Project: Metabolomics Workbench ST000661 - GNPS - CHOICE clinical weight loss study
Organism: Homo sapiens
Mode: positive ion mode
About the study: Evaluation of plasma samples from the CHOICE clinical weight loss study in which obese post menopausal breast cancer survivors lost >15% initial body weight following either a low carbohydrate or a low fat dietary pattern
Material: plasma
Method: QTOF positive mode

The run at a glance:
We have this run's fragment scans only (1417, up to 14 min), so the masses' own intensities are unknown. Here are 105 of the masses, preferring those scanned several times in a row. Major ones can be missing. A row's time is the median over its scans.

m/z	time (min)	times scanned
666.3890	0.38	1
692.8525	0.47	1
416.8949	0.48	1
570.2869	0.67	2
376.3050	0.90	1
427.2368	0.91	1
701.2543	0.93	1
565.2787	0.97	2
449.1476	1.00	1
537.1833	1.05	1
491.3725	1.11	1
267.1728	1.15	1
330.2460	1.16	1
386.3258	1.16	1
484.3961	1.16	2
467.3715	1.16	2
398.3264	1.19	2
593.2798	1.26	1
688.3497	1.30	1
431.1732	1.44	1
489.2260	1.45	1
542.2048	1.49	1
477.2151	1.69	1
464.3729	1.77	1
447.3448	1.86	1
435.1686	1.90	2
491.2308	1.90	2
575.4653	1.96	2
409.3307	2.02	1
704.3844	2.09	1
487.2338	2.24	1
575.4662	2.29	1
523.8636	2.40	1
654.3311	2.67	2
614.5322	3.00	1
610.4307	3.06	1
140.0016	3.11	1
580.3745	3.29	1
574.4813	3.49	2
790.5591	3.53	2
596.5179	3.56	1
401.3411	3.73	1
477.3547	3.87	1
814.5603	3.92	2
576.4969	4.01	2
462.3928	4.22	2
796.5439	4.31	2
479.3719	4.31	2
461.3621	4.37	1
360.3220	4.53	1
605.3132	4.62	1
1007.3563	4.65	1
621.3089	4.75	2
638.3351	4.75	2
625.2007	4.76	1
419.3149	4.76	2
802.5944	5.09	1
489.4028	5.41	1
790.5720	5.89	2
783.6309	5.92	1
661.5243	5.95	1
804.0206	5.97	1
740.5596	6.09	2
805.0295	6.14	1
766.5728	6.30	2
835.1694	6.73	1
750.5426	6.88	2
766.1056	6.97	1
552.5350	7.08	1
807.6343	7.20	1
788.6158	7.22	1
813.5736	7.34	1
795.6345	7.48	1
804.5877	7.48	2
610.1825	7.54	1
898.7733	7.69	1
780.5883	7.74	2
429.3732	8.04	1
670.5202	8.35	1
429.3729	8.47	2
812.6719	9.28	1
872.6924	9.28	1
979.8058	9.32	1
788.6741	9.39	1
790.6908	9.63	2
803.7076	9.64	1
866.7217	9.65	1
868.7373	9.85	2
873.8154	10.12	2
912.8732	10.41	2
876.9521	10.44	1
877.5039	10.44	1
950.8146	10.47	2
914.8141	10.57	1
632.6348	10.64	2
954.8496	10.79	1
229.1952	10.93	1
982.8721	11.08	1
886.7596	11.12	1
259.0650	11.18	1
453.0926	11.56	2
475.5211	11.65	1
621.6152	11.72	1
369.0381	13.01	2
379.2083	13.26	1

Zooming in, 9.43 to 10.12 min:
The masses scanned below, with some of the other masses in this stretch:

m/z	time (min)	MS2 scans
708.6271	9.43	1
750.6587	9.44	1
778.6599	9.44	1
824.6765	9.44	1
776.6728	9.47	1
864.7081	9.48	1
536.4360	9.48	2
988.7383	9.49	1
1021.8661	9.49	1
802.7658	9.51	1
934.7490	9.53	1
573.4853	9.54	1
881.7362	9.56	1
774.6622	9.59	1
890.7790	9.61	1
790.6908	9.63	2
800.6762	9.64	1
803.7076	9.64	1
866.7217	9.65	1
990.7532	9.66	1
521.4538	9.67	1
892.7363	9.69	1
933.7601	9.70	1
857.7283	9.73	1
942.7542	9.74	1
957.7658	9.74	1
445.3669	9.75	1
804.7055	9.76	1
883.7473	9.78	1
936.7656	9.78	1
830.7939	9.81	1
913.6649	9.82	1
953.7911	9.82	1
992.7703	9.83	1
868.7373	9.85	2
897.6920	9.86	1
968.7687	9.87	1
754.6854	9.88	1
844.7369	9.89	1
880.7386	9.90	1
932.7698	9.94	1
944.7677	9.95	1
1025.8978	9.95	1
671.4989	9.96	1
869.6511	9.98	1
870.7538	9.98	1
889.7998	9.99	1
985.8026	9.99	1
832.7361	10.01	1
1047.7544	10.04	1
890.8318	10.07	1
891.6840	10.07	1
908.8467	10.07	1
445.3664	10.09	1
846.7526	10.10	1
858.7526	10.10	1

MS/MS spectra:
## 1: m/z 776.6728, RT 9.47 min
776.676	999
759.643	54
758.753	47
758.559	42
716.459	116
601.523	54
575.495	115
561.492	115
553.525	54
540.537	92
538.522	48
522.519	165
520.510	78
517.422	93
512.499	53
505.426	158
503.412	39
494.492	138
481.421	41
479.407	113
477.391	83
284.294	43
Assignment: Ion formula probably C48H90NO6+.

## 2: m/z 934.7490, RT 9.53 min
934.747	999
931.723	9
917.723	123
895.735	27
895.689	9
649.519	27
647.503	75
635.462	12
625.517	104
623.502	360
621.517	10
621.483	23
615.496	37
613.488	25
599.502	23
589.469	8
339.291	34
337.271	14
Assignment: Likely formula C59H96O7 ([M+NH4]+, ion C59H100NO7+). Estimated probability 0.88. Class: Glycerolipids.
Peak assignments: 339.291 C21H39O3+; 599.502 C39H67O4+; 615.496 C39H67O5+; 623.502 C41H67O4+; 625.517 C41H69O4+; 647.503 C43H67O4+; 649.519 C43H69O4+; 895.735 C57H99O7+ (loss of C2HN); 917.723 C59H97O7+ (loss of NH3); 934.747 precursor

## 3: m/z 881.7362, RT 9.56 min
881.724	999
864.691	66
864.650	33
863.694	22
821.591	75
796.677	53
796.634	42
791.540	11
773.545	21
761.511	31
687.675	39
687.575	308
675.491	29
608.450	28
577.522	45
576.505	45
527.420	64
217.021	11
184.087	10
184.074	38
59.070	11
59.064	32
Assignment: Ion formula probably C55H97N2O6+. Another ion of the same compound would help confirm this.

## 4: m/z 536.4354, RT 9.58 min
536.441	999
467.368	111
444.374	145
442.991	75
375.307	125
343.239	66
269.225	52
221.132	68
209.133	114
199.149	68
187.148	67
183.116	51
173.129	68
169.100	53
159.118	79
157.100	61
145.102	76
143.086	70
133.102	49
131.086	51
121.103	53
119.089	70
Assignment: By mass alone: 169.100 C13H13+, 159.118 C12H15+, 143.086 C11H11+, 131.086 C10H11+. No confident formula. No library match.

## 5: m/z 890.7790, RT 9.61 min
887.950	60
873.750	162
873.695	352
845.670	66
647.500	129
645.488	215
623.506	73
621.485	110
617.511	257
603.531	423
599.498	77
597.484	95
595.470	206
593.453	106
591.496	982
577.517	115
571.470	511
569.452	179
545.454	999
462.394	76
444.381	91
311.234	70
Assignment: The ion is C55H104NO7+. A better scan would help confirm this.

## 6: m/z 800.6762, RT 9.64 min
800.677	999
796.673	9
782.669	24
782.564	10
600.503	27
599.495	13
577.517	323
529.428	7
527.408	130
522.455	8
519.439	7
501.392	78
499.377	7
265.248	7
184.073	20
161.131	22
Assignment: Ion formula probably C50H90NO6+.
Peak assignments: 501.392 C32H53O4+; 527.408 C34H55O4+; 577.517 C37H69O4+; 782.669 C50H88NO5+ (loss of H2O); 800.677 precursor

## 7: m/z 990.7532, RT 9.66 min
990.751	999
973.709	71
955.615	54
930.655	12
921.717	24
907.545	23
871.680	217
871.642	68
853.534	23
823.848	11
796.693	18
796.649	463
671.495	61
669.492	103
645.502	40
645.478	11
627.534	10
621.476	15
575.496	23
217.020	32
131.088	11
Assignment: Ion formula probably C65H100NO6+. Estimated probability 0.76. Class: Glycerolipids.
Peak assignments: 645.502 C47H65O+; 669.492 C48H63NO+•; 796.649 C50H86NO6+; 871.680 C57H91O6+; 990.751 precursor

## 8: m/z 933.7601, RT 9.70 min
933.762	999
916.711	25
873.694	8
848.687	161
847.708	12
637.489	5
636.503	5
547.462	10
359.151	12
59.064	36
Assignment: Ion formula probably C59H101N2O6+. Another ion of the same compound would help confirm this. Estimated probability 0.72.
Peak assignments: 547.462 C37H59N2O+; 847.708 C58H91N2O2+; 848.687 C55H92O6+•; 873.694 C57H93O6+ (loss of C2H8N2); 933.762 precursor

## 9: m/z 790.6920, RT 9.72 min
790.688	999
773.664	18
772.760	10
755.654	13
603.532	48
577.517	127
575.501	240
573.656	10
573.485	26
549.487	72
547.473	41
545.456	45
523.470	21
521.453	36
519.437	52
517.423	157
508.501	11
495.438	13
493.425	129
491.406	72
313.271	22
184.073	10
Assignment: Lipid: TG 46:3 (C49H88O6, [M+NH4]+). Sum composition; the individual chains are not resolved.
Peak assignments: 493.425 C31H57O4+; 517.423 C33H57O4+; 523.470 C33H63O4+; 545.456 C35H61O4+; 547.473 C35H63O4+; 549.487 C35H65O4+; 575.501 C37H67O4+; 577.517 C37H69O4+; 603.532 C39H71O4+; 755.654 C49H87O5+ (loss of H2O + NH3); 773.664 C49H89O6+ (loss of NH3); 790.688 precursor

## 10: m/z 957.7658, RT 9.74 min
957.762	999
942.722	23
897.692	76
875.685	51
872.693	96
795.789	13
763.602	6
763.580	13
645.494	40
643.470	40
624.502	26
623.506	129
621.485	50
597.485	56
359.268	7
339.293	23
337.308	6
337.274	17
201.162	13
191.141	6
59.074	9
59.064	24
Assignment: Ion formula probably C61H101N2O6+. Another ion of the same compound would help confirm this. Estimated probability 0.61.
Peak assignments: 337.274 C21H37O3+; 339.293 C24H37N+•; 359.268 C22H35N2O2+; 645.494 C39H67NO6+•; 763.602 C48H79N2O5+; 872.693 C60H90NO3+; 875.685 C55H91N2O6+ (loss of C6H10); 897.692 C59H93O6+ (loss of C2H8N2); 957.762 precursor

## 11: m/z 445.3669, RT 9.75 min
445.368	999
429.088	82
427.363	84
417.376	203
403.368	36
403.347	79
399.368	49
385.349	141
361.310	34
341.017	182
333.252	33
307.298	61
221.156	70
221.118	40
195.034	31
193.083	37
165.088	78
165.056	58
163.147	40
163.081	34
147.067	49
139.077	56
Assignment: Ion formula probably C29H49O3+.

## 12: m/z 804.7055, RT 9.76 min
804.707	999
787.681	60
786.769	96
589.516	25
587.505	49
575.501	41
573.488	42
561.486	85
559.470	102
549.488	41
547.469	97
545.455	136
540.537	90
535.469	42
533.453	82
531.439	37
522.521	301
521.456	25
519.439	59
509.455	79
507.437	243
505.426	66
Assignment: The ion is C50H94NO6+. Estimated probability 0.98. Class: Glycerolipids.
Peak assignments: 505.426 C32H57O4+; 509.455 C32H61O4+; 519.439 C33H59O4+; 521.456 C33H61O4+; 531.439 C34H59O4+; 535.469 C34H63O4+; 540.537 C34H70NO3+; 545.455 C35H61O4+; 547.469 C35H63O4+; 549.488 C35H65O4+; 559.470 C36H63O4+; 561.486 C36H65O4+; 573.488 C37H65O4+; 575.501 C37H67O4+; 587.505 C38H67O4+; 589.516 C38H69O4+; 787.681 C50H91O6+ (loss of NH3); 804.707 precursor

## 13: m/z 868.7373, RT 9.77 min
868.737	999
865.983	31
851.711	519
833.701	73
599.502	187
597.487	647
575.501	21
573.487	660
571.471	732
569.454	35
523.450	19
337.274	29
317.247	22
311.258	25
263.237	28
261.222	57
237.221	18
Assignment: triacylglycerol; TG 52:6; C55H94O6; [M+NH4]+.
Peak assignments: 261.222 C18H29O+; 569.454 C37H61O4+; 571.471 C37H63O4+; 573.487 C37H65O4+; 597.487 C39H65O4+; 599.502 C39H67O4+; 833.701 C55H93O5+ (loss of H2O + NH3); 851.711 C55H95O6+ (loss of NH3); 868.737 precursor

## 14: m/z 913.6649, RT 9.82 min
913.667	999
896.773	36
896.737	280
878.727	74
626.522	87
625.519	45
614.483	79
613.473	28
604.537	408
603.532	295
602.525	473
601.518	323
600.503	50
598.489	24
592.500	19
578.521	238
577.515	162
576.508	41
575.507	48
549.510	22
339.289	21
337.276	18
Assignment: Ion formula probably C57H94KO6+.
Peak assignments: 339.289 C21H39O3+; 578.521 C39H71K+•; 600.503 C41H69K+•; 601.518 C39H69O4+; 602.525 C39H70O4+•; 603.532 C39H71O4+; 604.537 C41H73K+•; 613.473 C41H66KO+; 614.483 C41H67KO+•; 626.522 C43H71K+•; 913.667 precursor

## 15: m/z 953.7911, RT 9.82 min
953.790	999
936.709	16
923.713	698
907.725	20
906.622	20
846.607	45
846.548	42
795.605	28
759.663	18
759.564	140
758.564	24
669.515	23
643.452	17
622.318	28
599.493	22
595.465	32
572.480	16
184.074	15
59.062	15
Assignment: The ion is C59H105N2O7+. Another ion of the same compound would help confirm this.

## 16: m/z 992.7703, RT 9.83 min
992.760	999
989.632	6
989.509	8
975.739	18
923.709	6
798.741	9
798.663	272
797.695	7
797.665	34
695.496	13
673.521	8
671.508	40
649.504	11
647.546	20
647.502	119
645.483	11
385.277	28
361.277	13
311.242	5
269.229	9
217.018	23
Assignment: Ion formula probably C65H102NO6+. Estimated probability 0.81.
Peak assignments: 385.277 C28H35N+•; 647.502 C43H67O4+; 671.508 C48H65NO+•; 797.665 C51H89O6+; 798.663 C50H88NO6+; 975.739 C65H99O6+ (loss of NH3); 992.760 precursor

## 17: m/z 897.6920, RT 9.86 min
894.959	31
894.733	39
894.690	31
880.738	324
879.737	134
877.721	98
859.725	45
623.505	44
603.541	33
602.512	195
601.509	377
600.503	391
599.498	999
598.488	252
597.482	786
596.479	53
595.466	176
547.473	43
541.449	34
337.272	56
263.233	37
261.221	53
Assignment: The ion is C57H94NaO6+. Another ion of the same compound would help confirm this.

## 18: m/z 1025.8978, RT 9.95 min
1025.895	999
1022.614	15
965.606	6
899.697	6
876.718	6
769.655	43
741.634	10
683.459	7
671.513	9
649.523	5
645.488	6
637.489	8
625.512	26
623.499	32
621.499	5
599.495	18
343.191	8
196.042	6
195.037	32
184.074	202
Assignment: [M]+ of C61H122N2O7P; a weak lead is CCCCCCCCCCCCCC=CC(OC(=O)CCCCCCCCCCCCC)C(COP(=O)(O)OCC[N+](C)(C)C)NC(=O)CCCCCCCCCCCCCCCCCCCCCCC or something close to it. Estimated probability 0.51. Class: Organonitrogen compounds.
Peak assignments: 184.074 C5H15NO4P+; 637.489 C33H70N2O7P+; 671.513 C37H72N2O6P+; 769.655 C45H90N2O5P+; 1025.895 precursor

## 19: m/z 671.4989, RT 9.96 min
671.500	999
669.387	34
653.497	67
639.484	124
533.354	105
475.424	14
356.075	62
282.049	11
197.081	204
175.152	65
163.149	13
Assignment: Ion formula probably C40H67N2O6+.

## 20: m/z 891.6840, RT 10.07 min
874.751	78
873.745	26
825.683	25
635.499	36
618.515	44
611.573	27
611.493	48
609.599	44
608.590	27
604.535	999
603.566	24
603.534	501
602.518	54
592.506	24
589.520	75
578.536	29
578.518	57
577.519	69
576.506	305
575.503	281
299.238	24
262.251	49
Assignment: Ion formula probably C55H96KO6+.
Peak assignments: 575.503 C37H67O4+; 577.519 C37H69O4+; 589.520 C38H69O4+; 603.534 C39H71O4+; 604.535 C41H73K+•; 609.599 C43H77O+; 611.493 C42H68K+

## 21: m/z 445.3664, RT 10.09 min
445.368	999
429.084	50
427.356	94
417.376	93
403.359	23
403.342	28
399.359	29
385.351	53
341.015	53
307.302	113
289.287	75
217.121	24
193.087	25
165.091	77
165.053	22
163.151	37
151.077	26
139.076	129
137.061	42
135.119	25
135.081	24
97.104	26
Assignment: The ion is C29H49O3+. A better scan would help confirm this.

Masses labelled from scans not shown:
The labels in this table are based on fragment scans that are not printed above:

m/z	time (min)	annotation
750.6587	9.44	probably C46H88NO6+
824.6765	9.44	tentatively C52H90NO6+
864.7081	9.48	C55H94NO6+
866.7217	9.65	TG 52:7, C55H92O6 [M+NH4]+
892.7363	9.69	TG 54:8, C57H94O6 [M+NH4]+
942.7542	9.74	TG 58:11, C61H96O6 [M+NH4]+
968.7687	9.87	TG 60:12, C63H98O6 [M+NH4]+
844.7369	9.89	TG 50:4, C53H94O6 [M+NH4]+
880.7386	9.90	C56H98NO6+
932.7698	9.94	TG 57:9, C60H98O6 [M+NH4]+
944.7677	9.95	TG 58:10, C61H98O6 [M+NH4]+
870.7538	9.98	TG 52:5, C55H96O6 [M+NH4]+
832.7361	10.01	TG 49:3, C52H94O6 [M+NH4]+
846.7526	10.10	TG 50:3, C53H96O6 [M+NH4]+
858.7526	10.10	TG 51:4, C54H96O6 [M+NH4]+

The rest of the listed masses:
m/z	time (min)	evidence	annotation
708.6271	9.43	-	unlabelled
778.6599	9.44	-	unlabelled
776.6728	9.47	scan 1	tentatively C48H90NO6+
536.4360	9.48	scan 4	unlabelled
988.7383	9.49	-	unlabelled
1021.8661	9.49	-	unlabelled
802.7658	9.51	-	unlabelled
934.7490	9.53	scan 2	probably C59H96O7 [M+NH4]+
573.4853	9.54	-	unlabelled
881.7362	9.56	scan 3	tentatively C55H97N2O6+
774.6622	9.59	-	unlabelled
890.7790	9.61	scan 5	probably C55H104NO7+
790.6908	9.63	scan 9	TG 46:3, C49H88O6 [M+NH4]+
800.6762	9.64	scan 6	tentatively C50H90NO6+
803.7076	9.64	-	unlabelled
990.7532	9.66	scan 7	tentatively C65H100NO6+
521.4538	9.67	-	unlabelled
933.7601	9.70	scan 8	tentatively C59H101N2O6+
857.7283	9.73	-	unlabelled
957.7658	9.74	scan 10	tentatively C61H101N2O6+
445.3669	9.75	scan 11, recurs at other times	tentatively C29H49O3+ (perhaps background, or a peak's tail)
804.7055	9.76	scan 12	C50H94NO6+
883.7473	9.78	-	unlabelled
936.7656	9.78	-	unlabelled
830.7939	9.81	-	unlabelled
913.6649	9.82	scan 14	tentatively C57H94KO6+
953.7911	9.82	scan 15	probably C59H105N2O7+
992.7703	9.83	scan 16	tentatively C65H102NO6+
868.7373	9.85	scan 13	TG 52:6, C55H94O6 [M+NH4]+
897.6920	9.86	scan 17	probably C57H94NaO6+
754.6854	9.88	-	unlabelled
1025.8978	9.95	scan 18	tentatively CCCCCCCCCCCCCC=CC(OC(=O)CCCCCCCCCCCCC)C(COP(=O)(O)OCC[N+](C)(C)C)NC(=O)CCCCCCCCCCCCCCCCCCCCCCC or an isomer, C61H122N2O7P [M]+
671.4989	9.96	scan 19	tentatively C40H67N2O6+
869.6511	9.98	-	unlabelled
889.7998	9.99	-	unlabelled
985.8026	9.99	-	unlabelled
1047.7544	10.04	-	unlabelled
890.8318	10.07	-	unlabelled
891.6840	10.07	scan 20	tentatively C55H96KO6+
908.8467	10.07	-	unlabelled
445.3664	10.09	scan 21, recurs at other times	probably C29H49O3+ (perhaps background, or a peak's tail)